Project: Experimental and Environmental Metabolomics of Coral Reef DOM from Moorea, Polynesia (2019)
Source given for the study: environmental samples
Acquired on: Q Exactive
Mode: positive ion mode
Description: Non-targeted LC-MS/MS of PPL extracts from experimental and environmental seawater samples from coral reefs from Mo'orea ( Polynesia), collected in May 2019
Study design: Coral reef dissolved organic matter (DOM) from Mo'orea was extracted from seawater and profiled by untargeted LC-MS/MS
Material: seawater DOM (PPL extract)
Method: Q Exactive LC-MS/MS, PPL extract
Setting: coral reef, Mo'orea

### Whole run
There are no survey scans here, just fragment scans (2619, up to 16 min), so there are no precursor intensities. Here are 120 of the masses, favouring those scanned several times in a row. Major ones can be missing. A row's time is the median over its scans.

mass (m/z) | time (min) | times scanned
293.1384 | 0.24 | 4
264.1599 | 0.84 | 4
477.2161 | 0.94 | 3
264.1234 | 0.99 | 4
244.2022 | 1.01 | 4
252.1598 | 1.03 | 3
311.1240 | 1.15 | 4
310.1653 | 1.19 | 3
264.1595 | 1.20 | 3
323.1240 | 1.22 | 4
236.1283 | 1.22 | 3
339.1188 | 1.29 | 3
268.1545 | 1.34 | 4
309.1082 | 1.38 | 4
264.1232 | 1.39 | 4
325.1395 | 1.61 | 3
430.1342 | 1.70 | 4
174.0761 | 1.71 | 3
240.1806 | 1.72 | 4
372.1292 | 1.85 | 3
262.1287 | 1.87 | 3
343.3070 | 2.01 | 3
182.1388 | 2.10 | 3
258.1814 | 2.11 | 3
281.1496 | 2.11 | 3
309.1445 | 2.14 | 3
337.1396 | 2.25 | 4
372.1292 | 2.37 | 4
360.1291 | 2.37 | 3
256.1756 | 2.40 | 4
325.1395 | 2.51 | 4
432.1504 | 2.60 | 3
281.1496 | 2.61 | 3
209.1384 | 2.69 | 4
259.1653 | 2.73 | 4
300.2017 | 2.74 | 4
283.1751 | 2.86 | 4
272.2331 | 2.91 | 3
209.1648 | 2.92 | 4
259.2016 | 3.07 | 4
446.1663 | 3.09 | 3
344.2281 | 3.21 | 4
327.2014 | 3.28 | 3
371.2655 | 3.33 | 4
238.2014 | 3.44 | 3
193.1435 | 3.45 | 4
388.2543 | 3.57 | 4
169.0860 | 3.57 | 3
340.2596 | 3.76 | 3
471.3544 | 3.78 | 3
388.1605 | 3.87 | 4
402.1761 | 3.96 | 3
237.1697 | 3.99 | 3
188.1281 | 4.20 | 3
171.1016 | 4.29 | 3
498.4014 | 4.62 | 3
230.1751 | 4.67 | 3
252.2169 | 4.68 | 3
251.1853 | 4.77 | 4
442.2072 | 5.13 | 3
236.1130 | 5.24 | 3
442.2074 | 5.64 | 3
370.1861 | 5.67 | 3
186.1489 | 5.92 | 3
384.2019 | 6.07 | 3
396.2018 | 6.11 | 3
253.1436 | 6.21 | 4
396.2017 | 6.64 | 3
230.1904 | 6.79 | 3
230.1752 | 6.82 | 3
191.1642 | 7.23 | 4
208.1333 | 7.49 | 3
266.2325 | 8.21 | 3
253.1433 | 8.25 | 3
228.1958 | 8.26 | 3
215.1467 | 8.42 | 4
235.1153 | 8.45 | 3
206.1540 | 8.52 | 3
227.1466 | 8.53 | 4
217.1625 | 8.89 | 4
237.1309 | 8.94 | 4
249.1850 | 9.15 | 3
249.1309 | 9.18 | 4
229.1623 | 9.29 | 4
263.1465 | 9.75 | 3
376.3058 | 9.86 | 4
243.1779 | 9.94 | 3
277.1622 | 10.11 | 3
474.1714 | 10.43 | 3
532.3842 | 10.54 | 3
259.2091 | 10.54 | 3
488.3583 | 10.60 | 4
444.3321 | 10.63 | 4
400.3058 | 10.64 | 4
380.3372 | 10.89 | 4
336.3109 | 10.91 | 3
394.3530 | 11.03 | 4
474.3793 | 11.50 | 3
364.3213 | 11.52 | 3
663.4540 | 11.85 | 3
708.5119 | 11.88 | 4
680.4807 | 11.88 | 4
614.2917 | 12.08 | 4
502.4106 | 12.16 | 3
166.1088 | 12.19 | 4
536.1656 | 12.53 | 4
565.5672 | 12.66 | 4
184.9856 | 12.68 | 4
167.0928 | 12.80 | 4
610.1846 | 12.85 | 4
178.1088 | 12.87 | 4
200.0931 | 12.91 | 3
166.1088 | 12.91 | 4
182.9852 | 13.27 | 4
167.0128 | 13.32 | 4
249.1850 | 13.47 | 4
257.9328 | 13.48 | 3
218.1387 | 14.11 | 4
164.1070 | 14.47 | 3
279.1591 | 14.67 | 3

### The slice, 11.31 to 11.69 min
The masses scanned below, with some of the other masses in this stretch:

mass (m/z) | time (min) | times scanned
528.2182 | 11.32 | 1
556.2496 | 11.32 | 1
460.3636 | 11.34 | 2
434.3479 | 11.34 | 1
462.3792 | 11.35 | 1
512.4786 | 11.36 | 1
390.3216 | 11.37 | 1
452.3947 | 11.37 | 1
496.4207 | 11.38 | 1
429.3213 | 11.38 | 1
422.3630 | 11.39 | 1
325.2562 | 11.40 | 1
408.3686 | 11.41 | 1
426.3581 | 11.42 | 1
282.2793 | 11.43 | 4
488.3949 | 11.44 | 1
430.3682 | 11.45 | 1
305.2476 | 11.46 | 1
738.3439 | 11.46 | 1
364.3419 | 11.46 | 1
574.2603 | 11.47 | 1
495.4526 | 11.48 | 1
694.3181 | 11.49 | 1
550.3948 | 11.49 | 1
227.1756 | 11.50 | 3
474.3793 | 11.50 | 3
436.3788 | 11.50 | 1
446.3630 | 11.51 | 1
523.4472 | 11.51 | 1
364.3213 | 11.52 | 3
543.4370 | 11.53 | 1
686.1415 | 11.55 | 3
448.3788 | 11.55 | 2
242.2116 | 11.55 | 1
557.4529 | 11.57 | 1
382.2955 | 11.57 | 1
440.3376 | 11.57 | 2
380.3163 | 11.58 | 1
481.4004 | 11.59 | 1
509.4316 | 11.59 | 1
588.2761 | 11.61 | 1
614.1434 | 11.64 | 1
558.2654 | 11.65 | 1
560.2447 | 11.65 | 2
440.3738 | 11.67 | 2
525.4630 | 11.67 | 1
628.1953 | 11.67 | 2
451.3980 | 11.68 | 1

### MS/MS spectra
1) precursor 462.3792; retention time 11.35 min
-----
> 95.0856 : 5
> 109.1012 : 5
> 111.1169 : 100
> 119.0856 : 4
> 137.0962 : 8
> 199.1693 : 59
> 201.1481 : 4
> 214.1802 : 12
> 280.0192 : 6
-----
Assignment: Tentative composition C25H52NO6+. This scan alone may not settle the call. (p = 0.71).
Fragment ions:
- m/z 95.0856 C7H11+
- m/z 109.1012 C8H13+
- m/z 111.1169 C8H15+
- m/z 119.0856 C9H11+
- m/z 137.0962 C9H13O+
- m/z 199.1693 C12H23O2+
- m/z 201.1481 C11H21O3+
- m/z 214.1802 C12H24NO2+

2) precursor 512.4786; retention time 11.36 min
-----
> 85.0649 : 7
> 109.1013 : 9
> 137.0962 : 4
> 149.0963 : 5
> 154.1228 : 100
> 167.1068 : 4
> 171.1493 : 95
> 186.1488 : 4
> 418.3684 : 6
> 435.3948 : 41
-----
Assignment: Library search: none. Tentative formulas, best first: C30H62N3O3+, score 0.59. Under C30H62N3O3+: fragment formulas: 435.3948 C27H51N2O2+, 186.1488 C10H20NO2+, 171.1493 C9H19N2O+, 167.1068 C10H15O2+, 154.1228 C9H16NO+, 149.0963 C10H13O+, 137.0962 C9H13O+, 109.1013 C8H13+, 85.0649 C5H9O+.

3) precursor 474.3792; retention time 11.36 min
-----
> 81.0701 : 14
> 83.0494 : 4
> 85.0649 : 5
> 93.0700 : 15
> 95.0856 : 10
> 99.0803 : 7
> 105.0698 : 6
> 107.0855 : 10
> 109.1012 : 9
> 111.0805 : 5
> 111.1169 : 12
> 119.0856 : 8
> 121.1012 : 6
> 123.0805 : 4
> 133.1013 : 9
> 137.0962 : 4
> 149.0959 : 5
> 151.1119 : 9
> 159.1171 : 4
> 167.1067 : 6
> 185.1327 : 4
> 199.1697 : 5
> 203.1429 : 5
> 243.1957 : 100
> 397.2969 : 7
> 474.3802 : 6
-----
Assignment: Tentative composition C26H52NO6+. This scan alone may not settle the call. (p = 0.74).
Fragment ions:
- m/z 81.0701 C6H9+
- m/z 83.0494 C5H7O+
- m/z 85.0649 C5H9O+
- m/z 93.0700 C7H9+
- m/z 95.0856 C7H11+
- m/z 99.0803 C6H11O+
- m/z 105.0698 C8H9+
- m/z 107.0855 C8H11+
- m/z 109.1012 C8H13+
- m/z 111.0805 C7H11O+
- m/z 111.1169 C8H15+
- m/z 119.0856 C9H11+
- m/z 121.1012 C9H13+
- m/z 123.0805 C8H11O+
- m/z 133.1013 C10H13+
- m/z 137.0962 C9H13O+
- m/z 149.0959 C10H13O+
- m/z 151.1119 C10H15O+
- m/z 159.1171 C12H15+
- m/z 167.1067 C10H15O2+
- m/z 185.1327 C14H17+
- m/z 199.1697 C12H23O2+
- m/z 203.1429 C14H19O+
- m/z 243.1957 C14H27O3+
- m/z 474.3802 precursor

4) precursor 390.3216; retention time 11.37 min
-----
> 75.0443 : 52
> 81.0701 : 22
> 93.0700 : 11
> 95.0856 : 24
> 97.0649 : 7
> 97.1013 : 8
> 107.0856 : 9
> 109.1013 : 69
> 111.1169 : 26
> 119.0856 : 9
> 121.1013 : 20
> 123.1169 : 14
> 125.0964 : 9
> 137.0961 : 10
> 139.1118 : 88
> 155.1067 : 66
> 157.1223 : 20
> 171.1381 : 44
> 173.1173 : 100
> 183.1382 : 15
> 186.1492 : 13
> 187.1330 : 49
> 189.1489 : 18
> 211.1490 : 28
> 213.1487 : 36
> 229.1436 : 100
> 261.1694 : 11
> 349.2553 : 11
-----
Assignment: Tentative composition C21H44NO5+. (p = 0.67).
Fragment ions:
- m/z 75.0443 C3H7O2+
- m/z 81.0701 C6H9+
- m/z 93.0700 C7H9+
- m/z 95.0856 C7H11+
- m/z 97.0649 C6H9O+
- m/z 97.1013 C7H13+
- m/z 107.0856 C8H11+
- m/z 109.1013 C8H13+
- m/z 111.1169 C8H15+
- m/z 119.0856 C9H11+
- m/z 121.1013 C9H13+
- m/z 123.1169 C9H15+
- m/z 125.0964 C8H13O+
- m/z 137.0961 C9H13O+
- m/z 139.1118 C9H15O+
- m/z 155.1067 C9H15O2+
- m/z 157.1223 C9H17O2+
- m/z 171.1381 C10H19O2+
- m/z 173.1173 C9H17O3+
- m/z 183.1382 C11H19O2+
- m/z 186.1492 C10H20NO2+
- m/z 187.1330 C10H19O3+
- m/z 189.1489 C10H21O3+
- m/z 211.1490 C16H19+
- m/z 213.1487 C12H21O3+
- m/z 261.1694 C13H25O5+

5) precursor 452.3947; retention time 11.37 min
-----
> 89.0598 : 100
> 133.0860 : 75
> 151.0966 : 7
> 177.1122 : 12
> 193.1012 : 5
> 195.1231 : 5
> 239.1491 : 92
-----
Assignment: Likely CCCCCCCCCCCCCCOCCOCCOCCOCCOCCO or a close isomer (C24H50O6, [M+NH4]+). (p = 0.74).
Fragment ions:
- m/z 151.0966 C6H15O4+
- m/z 195.1231 C8H19O5+
- m/z 239.1491 C10H23O6+

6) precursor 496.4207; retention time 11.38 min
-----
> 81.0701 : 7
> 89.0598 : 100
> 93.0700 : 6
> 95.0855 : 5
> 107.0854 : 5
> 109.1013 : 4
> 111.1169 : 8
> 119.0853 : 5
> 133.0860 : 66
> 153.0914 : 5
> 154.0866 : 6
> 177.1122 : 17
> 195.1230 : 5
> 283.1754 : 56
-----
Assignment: C26H58NO7+; most likely C26H54O7 as [M+NH4]+. No structure assigned. (p = 0.88).
Fragment ions:
- m/z 81.0701 C6H9+
- m/z 93.0700 C7H9+
- m/z 95.0855 C7H11+
- m/z 107.0854 C8H11+
- m/z 109.1013 C8H13+
- m/z 111.1169 C8H15+
- m/z 119.0853 C9H11+
- m/z 153.0914 C9H13O2+
- m/z 154.0866 C8H12NO2+
- m/z 195.1230 C8H19O5+
- m/z 283.1754 C12H27O7+

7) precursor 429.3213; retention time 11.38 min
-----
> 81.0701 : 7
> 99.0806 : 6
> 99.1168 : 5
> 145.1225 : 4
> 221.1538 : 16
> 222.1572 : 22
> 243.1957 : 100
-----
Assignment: C24H45O6+; most likely C24H44O6 as [M+H]+. No structure assigned. (p = 0.84).
Fragment ions:
- m/z 81.0701 C6H9+
- m/z 99.0806 C6H11O+
- m/z 99.1168 C7H15+
- m/z 145.1225 C8H17O2+
- m/z 221.1538 C14H21O2+
- m/z 243.1957 C14H27O3+

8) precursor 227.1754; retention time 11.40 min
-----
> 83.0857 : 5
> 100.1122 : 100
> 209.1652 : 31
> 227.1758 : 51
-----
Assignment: The ion is C12H23N2O2+. (p = 1.00).
Fragment ions:
- m/z 83.0857 C6H11+
- m/z 100.1122 C6H14N+
- m/z 209.1652 C12H21N2O+ (H2O lost)
- m/z 227.1758 precursor

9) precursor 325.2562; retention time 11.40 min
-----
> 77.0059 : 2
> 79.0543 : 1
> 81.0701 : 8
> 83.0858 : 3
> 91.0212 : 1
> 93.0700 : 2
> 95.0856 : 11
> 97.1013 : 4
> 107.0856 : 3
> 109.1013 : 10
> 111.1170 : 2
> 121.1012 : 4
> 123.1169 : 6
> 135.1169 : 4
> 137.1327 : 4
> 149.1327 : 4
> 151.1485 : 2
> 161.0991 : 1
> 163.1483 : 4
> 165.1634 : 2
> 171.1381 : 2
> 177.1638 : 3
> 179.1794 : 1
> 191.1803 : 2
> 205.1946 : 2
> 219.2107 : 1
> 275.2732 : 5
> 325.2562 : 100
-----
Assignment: Tentative composition C20H37OS+. (p = 0.53).
Fragment ions:
- m/z 77.0059 C2H5OS+
- m/z 79.0543 C6H7+
- m/z 81.0701 C6H9+
- m/z 83.0858 C6H11+
- m/z 91.0212 C3H7OS+
- m/z 93.0700 C7H9+
- m/z 95.0856 C7H11+
- m/z 97.1013 C7H13+
- m/z 107.0856 C8H11+
- m/z 109.1013 C8H13+
- m/z 111.1170 C8H15+
- m/z 121.1012 C9H13+
- m/z 123.1169 C9H15+
- m/z 135.1169 C10H15+
- m/z 137.1327 C10H17+
- m/z 149.1327 C11H17+
- m/z 151.1485 C11H19+
- m/z 161.0991 C8H17OS+
- m/z 163.1483 C12H19+
- m/z 165.1634 C12H21+
- m/z 177.1638 C13H21+
- m/z 179.1794 C13H23+
- m/z 191.1803 C14H23+
- m/z 205.1946 C15H25+
- m/z 219.2107 C16H27+
- m/z 275.2732 C20H35+ (H2OS lost)
- m/z 325.2562 precursor

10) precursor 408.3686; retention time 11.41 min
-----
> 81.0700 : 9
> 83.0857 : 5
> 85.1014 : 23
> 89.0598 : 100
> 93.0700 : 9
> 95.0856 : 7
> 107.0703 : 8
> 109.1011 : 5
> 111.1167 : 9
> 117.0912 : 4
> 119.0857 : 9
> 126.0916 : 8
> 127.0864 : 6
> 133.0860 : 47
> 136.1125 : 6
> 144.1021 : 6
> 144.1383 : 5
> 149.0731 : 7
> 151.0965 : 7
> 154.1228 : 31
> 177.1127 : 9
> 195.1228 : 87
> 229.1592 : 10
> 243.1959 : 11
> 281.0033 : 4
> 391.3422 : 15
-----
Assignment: Tentative composition C22H50NO5+. (p = 0.57).
Fragment ions:
- m/z 81.0700 C6H9+
- m/z 83.0857 C6H11+
- m/z 85.1014 C6H13+
- m/z 93.0700 C7H9+
- m/z 95.0856 C7H11+
- m/z 107.0703 C4H11O3+
- m/z 109.1011 C8H13+
- m/z 111.1167 C8H15+
- m/z 117.0912 C6H13O2+
- m/z 119.0857 C9H11+
- m/z 151.0965 C6H15O4+
- m/z 154.1228 C9H16NO+
- m/z 195.1228 C8H19O5+
- m/z 391.3422 C22H47O5+ (NH3 lost)

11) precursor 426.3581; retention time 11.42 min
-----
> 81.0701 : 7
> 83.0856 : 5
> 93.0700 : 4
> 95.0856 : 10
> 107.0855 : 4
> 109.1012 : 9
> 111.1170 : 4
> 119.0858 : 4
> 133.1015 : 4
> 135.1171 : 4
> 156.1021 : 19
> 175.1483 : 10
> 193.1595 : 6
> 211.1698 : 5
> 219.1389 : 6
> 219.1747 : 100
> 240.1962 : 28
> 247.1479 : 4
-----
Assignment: Tentative composition C25H48NO4+. (p = 0.65).
Fragment ions:
- m/z 81.0701 C6H9+
- m/z 83.0856 C6H11+
- m/z 93.0700 C7H9+
- m/z 95.0856 C7H11+
- m/z 107.0855 C8H11+
- m/z 109.1012 C8H13+
- m/z 111.1170 C8H15+
- m/z 119.0858 C9H11+
- m/z 133.1015 C10H13+
- m/z 135.1171 C10H15+
- m/z 156.1021 C8H14NO2+
- m/z 175.1483 C13H19+
- m/z 193.1595 C13H21O+
- m/z 211.1698 C13H23O2+
- m/z 219.1389 C14H19O2+
- m/z 219.1747 C15H23O+
- m/z 240.1962 C14H26NO2+

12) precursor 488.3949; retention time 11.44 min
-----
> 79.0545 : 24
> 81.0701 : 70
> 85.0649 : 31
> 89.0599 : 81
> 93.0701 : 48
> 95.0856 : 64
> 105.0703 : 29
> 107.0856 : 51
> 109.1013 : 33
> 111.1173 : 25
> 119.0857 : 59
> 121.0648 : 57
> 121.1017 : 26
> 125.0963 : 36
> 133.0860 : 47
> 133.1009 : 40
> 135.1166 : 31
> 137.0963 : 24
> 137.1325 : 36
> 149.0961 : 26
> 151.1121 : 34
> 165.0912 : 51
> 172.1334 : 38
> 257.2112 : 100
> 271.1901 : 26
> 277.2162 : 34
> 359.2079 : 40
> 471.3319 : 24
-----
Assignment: Tentative composition C27H54NO6+. (p = 0.72).
Fragment ions:
- m/z 79.0545 C6H7+
- m/z 81.0701 C6H9+
- m/z 85.0649 C5H9O+
- m/z 93.0701 C7H9+
- m/z 95.0856 C7H11+
- m/z 105.0703 C8H9+
- m/z 107.0856 C8H11+
- m/z 109.1013 C8H13+
- m/z 111.1173 C8H15+
- m/z 119.0857 C9H11+
- m/z 121.0648 C8H9O+
- m/z 121.1017 C9H13+
- m/z 125.0963 C8H13O+
- m/z 133.1009 C10H13+
- m/z 135.1166 C10H15+
- m/z 137.0963 C9H13O+
- m/z 137.1325 C10H17+
- m/z 149.0961 C10H13O+
- m/z 151.1121 C10H15O+
- m/z 165.0912 C10H13O2+
- m/z 172.1334 C9H18NO2+
- m/z 257.2112 C15H29O3+
- m/z 271.1901 C15H27O4+

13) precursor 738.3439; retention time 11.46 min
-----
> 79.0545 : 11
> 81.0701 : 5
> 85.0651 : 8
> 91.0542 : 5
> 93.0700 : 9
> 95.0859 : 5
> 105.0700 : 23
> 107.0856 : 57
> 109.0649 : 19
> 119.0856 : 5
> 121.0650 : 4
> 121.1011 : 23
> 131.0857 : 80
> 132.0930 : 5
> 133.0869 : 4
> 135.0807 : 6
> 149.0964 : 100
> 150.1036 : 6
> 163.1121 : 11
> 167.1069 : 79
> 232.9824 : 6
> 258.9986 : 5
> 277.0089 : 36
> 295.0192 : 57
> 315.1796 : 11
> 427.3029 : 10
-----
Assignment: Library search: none. No confident formula. Fragments with one fitting formula: 167.1069 C10H15O2+, 163.1121 C11H15O+, 149.0964 C10H13O+, 135.0807 C9H11O+, 131.0857 C10H11+, 121.1011 C9H13+, 119.0856 C9H11+, 109.0649 C7H9O+, 107.0856 C8H11+, 105.0700 C8H9+, 95.0859 C7H11+, 93.0700 C7H9+, 91.0542 C7H7+, 85.0651 C5H9O+, 81.0701 C6H9+, 79.0545 C6H7+.

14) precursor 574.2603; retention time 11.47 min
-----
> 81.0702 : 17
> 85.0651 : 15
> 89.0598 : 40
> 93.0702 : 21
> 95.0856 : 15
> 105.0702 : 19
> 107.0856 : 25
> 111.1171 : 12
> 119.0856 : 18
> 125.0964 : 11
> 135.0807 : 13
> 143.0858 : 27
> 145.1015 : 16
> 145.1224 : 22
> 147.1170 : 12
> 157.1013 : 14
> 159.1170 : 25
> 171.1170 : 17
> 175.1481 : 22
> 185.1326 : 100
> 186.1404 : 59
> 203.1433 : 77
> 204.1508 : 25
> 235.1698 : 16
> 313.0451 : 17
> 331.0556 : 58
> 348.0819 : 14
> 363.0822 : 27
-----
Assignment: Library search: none. No confident formula. Fragments with one fitting formula: 171.1170 C13H15+, 159.1170 C12H15+, 157.1013 C12H13+, 147.1170 C11H15+, 145.1224 C8H17O2+, 145.1015 C11H13+, 143.0858 C11H11+, 135.0807 C9H11O+, 125.0964 C8H13O+, 119.0856 C9H11+, 111.1171 C8H15+, 107.0856 C8H11+, 105.0702 C8H9+, 95.0856 C7H11+, 93.0702 C7H9+, 89.0598 C4H9O2+, 85.0651 C5H9O+, 81.0702 C6H9+.

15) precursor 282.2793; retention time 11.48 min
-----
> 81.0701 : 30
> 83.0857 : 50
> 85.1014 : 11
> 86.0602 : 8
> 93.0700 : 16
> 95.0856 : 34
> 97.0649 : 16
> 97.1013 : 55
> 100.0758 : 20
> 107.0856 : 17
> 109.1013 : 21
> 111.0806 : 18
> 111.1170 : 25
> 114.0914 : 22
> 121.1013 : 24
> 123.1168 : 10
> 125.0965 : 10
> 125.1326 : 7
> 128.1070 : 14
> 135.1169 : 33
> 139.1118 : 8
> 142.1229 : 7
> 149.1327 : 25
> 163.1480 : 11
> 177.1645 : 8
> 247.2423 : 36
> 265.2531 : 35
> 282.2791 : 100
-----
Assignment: The ion is C18H36NO+. (p = 1.00). Likely class: Fatty Acyls.
Fragment ions:
- m/z 81.0701 C6H9+
- m/z 83.0857 C6H11+
- m/z 85.1014 C6H13+
- m/z 86.0602 C4H8NO+
- m/z 93.0700 C7H9+
- m/z 95.0856 C7H11+
- m/z 97.0649 C6H9O+
- m/z 97.1013 C7H13+
- m/z 100.0758 C5H10NO+
- m/z 107.0856 C8H11+
- m/z 109.1013 C8H13+
- m/z 111.0806 C7H11O+
- m/z 111.1170 C8H15+
- m/z 114.0914 C6H12NO+
- m/z 121.1013 C9H13+
- m/z 123.1168 C9H15+
- m/z 125.0965 C8H13O+
- m/z 125.1326 C9H17+
- m/z 128.1070 C7H14NO+
- m/z 135.1169 C10H15+
- m/z 139.1118 C9H15O+
- m/z 142.1229 C8H16NO+
- m/z 149.1327 C11H17+
- m/z 247.2423 C18H31+ (H2O + NH3 lost)
- m/z 265.2531 C18H33O+ (NH3 lost)
- m/z 282.2791 precursor

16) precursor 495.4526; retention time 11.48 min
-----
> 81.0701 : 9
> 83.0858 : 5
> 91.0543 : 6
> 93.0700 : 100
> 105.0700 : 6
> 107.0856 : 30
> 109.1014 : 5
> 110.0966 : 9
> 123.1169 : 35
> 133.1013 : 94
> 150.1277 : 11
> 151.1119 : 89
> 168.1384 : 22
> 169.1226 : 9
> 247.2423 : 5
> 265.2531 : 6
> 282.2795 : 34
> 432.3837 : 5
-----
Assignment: Tentative composition C30H59N2O3+. Another ion of the same compound would help confirm this. (p = 0.82).
Fragment ions:
- m/z 81.0701 C6H9+
- m/z 83.0858 C6H11+
- m/z 91.0543 C7H7+
- m/z 93.0700 C7H9+
- m/z 105.0700 C8H9+
- m/z 107.0856 C8H11+
- m/z 109.1014 C8H13+
- m/z 110.0966 C7H12N+
- m/z 123.1169 C9H15+
- m/z 133.1013 C10H13+
- m/z 150.1277 C10H16N+
- m/z 151.1119 C10H15O+
- m/z 168.1384 C10H18NO+
- m/z 169.1226 C10H17O2+
- m/z 247.2423 C18H31+
- m/z 265.2531 C18H33O+
- m/z 282.2795 C18H36NO+
- m/z 432.3837 C28H50NO2+

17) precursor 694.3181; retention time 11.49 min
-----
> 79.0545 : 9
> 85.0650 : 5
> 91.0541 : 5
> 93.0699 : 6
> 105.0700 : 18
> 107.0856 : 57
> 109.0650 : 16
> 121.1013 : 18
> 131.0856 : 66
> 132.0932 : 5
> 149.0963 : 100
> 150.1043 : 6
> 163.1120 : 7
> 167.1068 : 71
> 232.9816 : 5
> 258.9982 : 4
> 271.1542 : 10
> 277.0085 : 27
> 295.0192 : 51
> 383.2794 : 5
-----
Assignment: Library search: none. No confident formula. Fragments with one fitting formula: 167.1068 C10H15O2+, 163.1120 C11H15O+, 149.0963 C10H13O+, 131.0856 C10H11+, 121.1013 C9H13+, 109.0650 C7H9O+, 107.0856 C8H11+, 105.0700 C8H9+, 93.0699 C7H9+, 91.0541 C7H7+, 85.0650 C5H9O+, 79.0545 C6H7+.

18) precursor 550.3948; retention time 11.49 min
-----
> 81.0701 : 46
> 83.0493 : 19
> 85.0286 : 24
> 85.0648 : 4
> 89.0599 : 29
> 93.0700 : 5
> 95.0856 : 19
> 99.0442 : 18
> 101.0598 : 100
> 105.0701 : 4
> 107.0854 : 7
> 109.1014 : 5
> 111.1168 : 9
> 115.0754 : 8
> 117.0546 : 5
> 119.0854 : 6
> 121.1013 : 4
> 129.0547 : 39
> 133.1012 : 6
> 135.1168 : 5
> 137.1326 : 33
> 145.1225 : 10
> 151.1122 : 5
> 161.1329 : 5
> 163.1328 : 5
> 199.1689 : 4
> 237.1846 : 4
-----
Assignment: Tentative composition C28H56NO9+. (p = 0.59).
Fragment ions:
- m/z 81.0701 C6H9+
- m/z 83.0493 C5H7O+
- m/z 85.0286 C4H5O2+
- m/z 85.0648 C5H9O+
- m/z 89.0599 C4H9O2+
- m/z 93.0700 C7H9+
- m/z 95.0856 C7H11+
- m/z 99.0442 C5H7O2+
- m/z 101.0598 C5H9O2+
- m/z 105.0701 C8H9+
- m/z 107.0854 C8H11+
- m/z 109.1014 C8H13+
- m/z 111.1168 C8H15+
- m/z 115.0754 C6H11O2+
- m/z 117.0546 C5H9O3+
- m/z 119.0854 C9H11+
- m/z 121.1013 C9H13+
- m/z 129.0547 C6H9O3+
- m/z 133.1012 C10H13+
- m/z 135.1168 C10H15+
- m/z 137.1326 C10H17+
- m/z 145.1225 C8H17O2+
- m/z 151.1122 C10H15O+
- m/z 161.1329 C12H17+
- m/z 163.1328 C8H19O3+
- m/z 199.1689 C12H23O2+
- m/z 237.1846 C15H25O2+

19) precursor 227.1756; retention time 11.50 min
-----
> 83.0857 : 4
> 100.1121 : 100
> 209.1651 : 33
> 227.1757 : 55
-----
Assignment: The ion is C12H23N2O2+. (p = 1.00).
Fragment ions:
- m/z 83.0857 C6H11+
- m/z 100.1121 C6H14N+
- m/z 209.1651 C12H21N2O+ (H2O lost)
- m/z 227.1757 precursor

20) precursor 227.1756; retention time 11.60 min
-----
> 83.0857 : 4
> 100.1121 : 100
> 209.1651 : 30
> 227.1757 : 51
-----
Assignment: The ion is C12H23N2O2+. (p = 1.00).
Fragment ions:
- m/z 83.0857 C6H11+
- m/z 100.1121 C6H14N+
- m/z 209.1651 C12H21N2O+ (H2O lost)
- m/z 227.1757 precursor

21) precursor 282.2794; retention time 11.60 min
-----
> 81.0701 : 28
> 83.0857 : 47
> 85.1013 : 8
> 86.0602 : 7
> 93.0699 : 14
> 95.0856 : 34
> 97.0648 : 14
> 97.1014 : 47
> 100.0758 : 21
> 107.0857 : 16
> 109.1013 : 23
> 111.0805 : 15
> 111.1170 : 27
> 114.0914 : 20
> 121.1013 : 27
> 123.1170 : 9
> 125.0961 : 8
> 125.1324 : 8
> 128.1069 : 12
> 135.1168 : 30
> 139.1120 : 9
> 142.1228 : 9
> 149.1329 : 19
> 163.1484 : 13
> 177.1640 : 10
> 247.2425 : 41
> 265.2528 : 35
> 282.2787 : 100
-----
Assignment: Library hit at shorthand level: FA 18:1 amide | C18H35NO | [M+H]+. (fatty acid amide).
Fragment ions:
- m/z 81.0701 C6H9+
- m/z 83.0857 C6H11+
- m/z 85.1013 C6H13+
- m/z 86.0602 C4H8NO+
- m/z 93.0699 C7H9+
- m/z 95.0856 C7H11+
- m/z 97.0648 C6H9O+
- m/z 97.1014 C7H13+
- m/z 100.0758 C5H10NO+
- m/z 107.0857 C8H11+
- m/z 109.1013 C8H13+
- m/z 111.0805 C7H11O+
- m/z 111.1170 C8H15+
- m/z 114.0914 C6H12NO+
- m/z 121.1013 C9H13+
- m/z 123.1170 C9H15+
- m/z 125.0961 C8H13O+
- m/z 125.1324 C9H17+
- m/z 128.1069 C7H14NO+
- m/z 135.1168 C10H15+
- m/z 139.1120 C9H15O+
- m/z 142.1228 C8H16NO+
- m/z 149.1329 C11H17+
- m/z 247.2425 C18H31+ (H2O + NH3 lost)
- m/z 265.2528 C18H33O+ (NH3 lost)
- m/z 282.2787 precursor

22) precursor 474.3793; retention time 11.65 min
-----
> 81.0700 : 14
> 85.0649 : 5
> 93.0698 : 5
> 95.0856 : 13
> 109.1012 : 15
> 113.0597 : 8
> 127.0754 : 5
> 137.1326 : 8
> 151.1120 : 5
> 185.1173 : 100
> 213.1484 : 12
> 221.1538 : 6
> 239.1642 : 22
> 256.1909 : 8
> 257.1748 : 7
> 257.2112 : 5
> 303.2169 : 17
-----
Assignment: Tentative composition C26H52NO6+. (p = 0.84).
Fragment ions:
- m/z 81.0700 C6H9+
- m/z 85.0649 C5H9O+
- m/z 93.0698 C7H9+
- m/z 95.0856 C7H11+
- m/z 109.1012 C8H13+
- m/z 113.0597 C6H9O2+
- m/z 127.0754 C7H11O2+
- m/z 137.1326 C10H17+
- m/z 151.1120 C10H15O+
- m/z 185.1173 C10H17O3+
- m/z 213.1484 C12H21O3+
- m/z 221.1538 C14H21O2+
- m/z 239.1642 C14H23O3+
- m/z 256.1909 C14H26NO3+
- m/z 257.1748 C14H25O4+
- m/z 257.2112 C15H29O3+
- m/z 303.2169 C16H31O5+

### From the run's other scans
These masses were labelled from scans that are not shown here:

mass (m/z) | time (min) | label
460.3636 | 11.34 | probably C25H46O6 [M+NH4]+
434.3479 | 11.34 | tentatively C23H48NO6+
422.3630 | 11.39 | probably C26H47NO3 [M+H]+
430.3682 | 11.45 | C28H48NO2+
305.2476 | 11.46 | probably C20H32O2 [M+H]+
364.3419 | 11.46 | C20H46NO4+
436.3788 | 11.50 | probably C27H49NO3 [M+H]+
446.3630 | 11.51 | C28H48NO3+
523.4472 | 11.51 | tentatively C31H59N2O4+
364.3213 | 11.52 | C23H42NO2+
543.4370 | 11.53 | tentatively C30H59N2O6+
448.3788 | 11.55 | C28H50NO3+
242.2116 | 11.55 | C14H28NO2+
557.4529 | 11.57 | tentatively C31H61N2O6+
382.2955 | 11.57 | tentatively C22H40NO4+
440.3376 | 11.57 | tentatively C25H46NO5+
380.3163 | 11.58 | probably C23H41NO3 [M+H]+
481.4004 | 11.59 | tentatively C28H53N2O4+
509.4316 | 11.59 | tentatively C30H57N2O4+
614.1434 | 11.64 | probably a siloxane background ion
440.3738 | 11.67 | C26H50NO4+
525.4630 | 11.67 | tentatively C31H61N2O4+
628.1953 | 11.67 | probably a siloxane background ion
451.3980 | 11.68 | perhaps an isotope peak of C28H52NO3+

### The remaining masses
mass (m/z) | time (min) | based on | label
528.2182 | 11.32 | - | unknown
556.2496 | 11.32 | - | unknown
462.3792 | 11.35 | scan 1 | tentatively C25H52NO6+
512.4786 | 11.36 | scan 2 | unknown
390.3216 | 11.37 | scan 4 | tentatively C21H44NO5+
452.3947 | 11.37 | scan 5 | likely CCCCCCCCCCCCCCOCCOCCOCCOCCOCCO or an isomer, C24H50O6 [M+NH4]+, usually a lab contaminant
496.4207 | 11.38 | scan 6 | probably C26H54O7 [M+NH4]+
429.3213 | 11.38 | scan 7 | probably C24H44O6 [M+H]+
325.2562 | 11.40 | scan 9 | tentatively C20H37OS+
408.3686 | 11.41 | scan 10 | tentatively C22H50NO5+
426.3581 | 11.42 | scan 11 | tentatively C25H48NO4+
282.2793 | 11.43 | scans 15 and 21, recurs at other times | putatively FA 18:1 amide, C18H35NO [M+H]+, usually a lab contaminant (perhaps background, or a peak's tail)
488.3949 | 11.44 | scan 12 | tentatively C27H54NO6+
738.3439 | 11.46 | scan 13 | unknown
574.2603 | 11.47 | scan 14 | unknown
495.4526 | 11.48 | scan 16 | tentatively C30H59N2O3+
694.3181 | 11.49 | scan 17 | unknown
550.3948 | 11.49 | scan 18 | tentatively C28H56NO9+
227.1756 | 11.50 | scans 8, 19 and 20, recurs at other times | C12H23N2O2+ (perhaps background, or a peak's tail)
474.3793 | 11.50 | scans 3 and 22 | tentatively C26H52NO6+
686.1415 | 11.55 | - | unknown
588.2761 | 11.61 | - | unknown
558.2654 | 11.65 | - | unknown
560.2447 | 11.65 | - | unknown